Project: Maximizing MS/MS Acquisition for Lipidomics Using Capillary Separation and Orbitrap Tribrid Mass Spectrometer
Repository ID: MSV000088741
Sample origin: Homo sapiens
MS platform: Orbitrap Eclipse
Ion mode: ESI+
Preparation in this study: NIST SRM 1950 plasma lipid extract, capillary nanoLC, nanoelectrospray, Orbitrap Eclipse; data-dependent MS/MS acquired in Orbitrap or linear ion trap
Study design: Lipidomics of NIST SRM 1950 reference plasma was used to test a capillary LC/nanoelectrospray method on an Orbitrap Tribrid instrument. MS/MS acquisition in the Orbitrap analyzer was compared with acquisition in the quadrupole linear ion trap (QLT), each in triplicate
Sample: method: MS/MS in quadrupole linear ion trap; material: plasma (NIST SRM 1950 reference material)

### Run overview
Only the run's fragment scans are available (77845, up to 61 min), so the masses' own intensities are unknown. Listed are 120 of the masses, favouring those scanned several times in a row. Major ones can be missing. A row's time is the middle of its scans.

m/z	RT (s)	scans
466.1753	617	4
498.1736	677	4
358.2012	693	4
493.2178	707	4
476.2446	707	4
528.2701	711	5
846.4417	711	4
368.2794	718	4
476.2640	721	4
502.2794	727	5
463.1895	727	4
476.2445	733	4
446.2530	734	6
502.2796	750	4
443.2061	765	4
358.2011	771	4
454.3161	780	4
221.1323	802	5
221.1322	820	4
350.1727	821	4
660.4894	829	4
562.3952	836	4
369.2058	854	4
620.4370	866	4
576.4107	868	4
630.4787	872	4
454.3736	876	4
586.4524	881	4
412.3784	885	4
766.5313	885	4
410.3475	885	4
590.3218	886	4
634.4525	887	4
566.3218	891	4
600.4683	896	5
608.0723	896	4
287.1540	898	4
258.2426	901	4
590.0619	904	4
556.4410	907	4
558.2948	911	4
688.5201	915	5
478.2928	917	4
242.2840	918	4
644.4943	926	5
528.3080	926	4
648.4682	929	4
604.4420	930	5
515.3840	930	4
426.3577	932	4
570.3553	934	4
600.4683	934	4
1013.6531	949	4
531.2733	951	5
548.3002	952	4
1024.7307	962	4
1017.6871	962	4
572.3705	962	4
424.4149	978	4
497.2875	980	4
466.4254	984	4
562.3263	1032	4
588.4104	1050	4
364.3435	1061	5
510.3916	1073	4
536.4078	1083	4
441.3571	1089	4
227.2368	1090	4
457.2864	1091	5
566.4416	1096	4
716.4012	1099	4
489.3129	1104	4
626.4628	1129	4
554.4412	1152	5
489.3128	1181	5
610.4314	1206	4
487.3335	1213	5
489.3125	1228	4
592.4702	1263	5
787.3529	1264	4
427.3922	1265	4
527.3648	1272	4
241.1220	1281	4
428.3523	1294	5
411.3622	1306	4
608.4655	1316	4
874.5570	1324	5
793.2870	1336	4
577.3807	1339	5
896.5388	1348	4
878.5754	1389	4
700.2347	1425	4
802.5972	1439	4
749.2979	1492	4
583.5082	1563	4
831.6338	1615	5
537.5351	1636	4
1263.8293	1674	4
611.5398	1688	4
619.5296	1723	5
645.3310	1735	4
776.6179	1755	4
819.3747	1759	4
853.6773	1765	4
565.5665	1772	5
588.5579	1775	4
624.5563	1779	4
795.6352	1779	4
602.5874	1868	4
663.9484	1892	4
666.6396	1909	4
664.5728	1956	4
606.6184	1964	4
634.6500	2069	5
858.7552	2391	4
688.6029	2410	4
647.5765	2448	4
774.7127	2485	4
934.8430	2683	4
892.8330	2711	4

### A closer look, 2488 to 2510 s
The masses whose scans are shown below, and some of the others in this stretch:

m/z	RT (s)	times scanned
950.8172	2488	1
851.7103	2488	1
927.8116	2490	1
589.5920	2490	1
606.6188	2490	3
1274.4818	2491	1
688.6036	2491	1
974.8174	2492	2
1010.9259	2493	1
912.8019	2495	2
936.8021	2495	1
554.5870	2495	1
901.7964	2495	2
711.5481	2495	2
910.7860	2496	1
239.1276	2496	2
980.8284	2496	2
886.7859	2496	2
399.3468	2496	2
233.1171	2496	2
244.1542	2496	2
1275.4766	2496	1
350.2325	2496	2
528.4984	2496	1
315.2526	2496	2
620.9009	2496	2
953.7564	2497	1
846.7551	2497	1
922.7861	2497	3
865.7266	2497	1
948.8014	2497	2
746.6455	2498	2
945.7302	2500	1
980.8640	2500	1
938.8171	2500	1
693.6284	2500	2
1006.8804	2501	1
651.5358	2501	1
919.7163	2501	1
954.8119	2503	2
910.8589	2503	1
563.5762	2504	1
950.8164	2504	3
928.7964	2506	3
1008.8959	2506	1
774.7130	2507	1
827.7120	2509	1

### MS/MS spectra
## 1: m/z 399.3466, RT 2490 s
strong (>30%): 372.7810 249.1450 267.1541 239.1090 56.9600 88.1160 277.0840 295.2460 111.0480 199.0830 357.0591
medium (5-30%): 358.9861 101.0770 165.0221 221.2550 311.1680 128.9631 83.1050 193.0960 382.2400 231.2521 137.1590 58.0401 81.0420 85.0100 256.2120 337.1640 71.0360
No formula scored well. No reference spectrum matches.

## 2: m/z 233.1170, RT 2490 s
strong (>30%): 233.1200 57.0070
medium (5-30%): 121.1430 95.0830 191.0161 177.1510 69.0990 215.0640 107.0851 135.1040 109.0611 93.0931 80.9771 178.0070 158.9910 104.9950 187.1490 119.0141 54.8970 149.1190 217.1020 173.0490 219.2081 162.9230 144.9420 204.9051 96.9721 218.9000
No formula scored well. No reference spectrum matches.

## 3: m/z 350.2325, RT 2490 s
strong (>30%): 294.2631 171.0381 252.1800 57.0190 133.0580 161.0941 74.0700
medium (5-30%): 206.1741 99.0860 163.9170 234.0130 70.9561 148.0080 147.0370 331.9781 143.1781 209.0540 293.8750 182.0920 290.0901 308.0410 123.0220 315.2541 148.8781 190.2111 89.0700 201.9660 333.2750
Ion formula probably C20H32NO4+. Some main peaks are unassigned, so the spectrum may be mixed.

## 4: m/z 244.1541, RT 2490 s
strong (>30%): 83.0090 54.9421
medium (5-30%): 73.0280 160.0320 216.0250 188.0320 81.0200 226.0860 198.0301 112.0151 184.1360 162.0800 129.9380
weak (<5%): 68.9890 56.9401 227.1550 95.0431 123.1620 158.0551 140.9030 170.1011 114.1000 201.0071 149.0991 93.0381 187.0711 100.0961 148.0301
Ion formula probably C12H22NO4+. Some main peaks are unassigned, so the spectrum may be mixed.

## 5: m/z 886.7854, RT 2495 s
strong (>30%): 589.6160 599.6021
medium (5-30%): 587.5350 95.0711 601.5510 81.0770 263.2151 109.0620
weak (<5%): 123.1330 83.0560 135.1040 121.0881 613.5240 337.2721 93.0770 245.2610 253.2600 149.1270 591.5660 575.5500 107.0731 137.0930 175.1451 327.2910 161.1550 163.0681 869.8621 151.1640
Composition C56H104NO6+; not identified further. Estimated probability 0.96. Class: Glycerolipids.

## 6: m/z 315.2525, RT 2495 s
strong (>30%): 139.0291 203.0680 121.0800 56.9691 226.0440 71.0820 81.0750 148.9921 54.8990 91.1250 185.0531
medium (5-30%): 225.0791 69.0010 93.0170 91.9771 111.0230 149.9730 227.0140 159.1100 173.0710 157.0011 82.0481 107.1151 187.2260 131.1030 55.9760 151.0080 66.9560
Ion formula probably C18H35O4+. A better scan would help confirm this. Some main peaks are unassigned, so the spectrum may be mixed.

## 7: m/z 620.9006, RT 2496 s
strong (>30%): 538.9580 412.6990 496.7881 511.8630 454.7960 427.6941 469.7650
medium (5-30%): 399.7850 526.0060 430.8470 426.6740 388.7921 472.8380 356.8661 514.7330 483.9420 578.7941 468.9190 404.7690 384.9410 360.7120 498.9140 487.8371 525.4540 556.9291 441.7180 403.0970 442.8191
Reads as inorganic or metal-containing ion. Estimated probability 0.65.

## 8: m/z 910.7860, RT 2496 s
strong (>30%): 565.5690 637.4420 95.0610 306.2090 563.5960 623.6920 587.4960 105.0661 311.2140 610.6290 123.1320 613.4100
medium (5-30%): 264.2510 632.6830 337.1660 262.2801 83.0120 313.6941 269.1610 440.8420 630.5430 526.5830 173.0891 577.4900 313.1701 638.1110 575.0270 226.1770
Ion formula probably C58H104NO6+.

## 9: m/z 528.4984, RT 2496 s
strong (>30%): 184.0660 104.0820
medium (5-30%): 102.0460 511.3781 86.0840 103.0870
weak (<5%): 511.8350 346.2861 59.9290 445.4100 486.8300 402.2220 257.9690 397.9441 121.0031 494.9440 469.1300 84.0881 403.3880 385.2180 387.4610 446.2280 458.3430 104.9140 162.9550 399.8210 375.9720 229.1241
Ion formula probably C32H66NO4+. A better scan would help confirm this. Some main peaks are unassigned, so the spectrum may be mixed.

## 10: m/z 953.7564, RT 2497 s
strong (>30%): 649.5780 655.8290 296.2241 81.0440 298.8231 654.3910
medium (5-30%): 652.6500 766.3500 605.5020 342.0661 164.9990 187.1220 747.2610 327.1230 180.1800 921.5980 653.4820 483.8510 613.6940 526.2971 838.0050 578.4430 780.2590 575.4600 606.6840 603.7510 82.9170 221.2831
Ion formula probably C61H102NaO6+. Another ion of the same compound would help confirm this.

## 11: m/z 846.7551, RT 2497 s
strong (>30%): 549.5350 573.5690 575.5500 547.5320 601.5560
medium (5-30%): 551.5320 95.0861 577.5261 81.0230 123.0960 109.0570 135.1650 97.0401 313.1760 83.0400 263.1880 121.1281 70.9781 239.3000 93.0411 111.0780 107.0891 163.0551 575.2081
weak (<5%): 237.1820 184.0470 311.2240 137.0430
Ion formula probably C53H100NO6+.

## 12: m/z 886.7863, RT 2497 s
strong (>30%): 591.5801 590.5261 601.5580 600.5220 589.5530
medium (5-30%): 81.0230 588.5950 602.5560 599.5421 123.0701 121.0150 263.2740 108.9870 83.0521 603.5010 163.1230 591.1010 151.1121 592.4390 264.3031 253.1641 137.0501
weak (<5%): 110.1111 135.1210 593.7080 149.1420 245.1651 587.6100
Ion formula probably C56H104NO6+.

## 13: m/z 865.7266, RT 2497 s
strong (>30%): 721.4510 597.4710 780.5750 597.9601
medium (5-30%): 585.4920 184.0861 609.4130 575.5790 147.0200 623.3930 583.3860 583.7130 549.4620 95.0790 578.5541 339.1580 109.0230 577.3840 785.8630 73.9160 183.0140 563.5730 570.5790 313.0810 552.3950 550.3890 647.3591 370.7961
Ion formula probably C54H98NaO6+. Another ion of the same compound would help confirm this.

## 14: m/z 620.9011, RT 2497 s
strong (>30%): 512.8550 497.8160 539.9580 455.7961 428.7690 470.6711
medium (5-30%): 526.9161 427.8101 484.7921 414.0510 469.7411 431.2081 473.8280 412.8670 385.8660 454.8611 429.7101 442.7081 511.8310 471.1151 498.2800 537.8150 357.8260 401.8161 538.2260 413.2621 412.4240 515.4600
Reads as inorganic or metal-containing ion. Estimated probability 0.65.

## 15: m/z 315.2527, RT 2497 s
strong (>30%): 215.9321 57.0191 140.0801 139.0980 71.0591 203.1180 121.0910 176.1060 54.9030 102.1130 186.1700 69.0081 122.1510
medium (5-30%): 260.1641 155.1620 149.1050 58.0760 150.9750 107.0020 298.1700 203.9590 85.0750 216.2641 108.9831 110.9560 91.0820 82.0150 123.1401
Composition C18H35O4+; not identified further. A better scan would help confirm this. Some main peaks are unassigned, so the spectrum may be mixed.

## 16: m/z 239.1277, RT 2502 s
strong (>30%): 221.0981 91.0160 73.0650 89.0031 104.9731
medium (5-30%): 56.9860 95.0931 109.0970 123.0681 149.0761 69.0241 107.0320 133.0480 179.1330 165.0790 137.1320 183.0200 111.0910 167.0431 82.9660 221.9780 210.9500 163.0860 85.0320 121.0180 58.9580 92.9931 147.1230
Ion formula probably C13H19O4+. Another ion of the same compound would help confirm this.

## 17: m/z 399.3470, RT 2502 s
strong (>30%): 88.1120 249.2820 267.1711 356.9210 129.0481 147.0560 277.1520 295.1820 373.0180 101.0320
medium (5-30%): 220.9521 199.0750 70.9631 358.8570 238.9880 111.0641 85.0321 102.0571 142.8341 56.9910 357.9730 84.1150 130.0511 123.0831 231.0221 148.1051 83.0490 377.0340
No formula scored well. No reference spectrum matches.

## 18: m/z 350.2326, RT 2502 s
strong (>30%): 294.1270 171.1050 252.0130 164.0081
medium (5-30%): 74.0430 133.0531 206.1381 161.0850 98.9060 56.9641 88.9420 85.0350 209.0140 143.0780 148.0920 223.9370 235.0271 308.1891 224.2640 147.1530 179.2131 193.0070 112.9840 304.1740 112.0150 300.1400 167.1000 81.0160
Ion formula probably C20H32NO4+. Some main peaks are unassigned, so the spectrum may be mixed.

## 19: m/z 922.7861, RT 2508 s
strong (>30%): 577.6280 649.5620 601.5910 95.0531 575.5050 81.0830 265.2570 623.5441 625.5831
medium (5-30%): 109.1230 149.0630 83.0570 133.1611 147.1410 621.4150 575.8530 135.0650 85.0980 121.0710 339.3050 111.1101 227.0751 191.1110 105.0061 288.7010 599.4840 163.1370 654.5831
Composition C59H104NO6+; not identified further.

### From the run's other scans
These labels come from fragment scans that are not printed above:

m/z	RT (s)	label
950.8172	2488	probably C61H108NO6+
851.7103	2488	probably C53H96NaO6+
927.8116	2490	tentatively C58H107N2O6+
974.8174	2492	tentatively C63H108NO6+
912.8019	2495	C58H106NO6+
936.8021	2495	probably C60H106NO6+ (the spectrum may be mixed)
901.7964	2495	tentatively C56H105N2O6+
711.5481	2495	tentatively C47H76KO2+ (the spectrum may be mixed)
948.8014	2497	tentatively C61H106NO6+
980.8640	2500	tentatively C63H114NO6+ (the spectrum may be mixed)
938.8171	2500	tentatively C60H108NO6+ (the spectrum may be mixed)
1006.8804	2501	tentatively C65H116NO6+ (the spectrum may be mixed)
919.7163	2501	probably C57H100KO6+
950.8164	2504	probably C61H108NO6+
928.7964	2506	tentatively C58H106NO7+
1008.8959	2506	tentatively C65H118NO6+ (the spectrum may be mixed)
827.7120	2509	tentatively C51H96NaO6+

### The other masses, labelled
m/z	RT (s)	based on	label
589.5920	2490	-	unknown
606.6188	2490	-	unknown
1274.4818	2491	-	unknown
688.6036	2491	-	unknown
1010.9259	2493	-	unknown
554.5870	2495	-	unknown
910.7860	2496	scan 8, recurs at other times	tentatively C58H104NO6+ (perhaps background, or a peak's tail)
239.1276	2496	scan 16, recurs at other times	tentatively C13H19O4+ (perhaps background, or a peak's tail)
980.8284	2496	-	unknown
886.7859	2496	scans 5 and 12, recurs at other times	C56H104NO6+ (perhaps background, or a peak's tail)
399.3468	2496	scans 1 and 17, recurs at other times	unknown (perhaps background, or a peak's tail)
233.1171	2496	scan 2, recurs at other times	unknown (perhaps background, or a peak's tail)
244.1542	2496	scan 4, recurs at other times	tentatively C12H22NO4+ (the spectrum may be mixed) (perhaps background, or a peak's tail)
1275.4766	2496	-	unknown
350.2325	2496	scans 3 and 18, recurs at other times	tentatively C20H32NO4+ (the spectrum may be mixed) (perhaps background, or a peak's tail)
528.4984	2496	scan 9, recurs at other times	tentatively C32H66NO4+ (the spectrum may be mixed) (perhaps background, or a peak's tail)
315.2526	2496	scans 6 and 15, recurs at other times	tentatively C18H35O4+ (the spectrum may be mixed) (perhaps background, or a peak's tail)
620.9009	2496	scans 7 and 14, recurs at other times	probably an inorganic or metal-containing ion (perhaps background, or a peak's tail)
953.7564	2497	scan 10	tentatively C61H102NaO6+
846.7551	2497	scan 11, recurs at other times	tentatively C53H100NO6+ (perhaps background, or a peak's tail)
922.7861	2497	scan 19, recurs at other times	probably C59H104NO6+ (perhaps background, or a peak's tail)
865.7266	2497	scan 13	tentatively C54H98NaO6+
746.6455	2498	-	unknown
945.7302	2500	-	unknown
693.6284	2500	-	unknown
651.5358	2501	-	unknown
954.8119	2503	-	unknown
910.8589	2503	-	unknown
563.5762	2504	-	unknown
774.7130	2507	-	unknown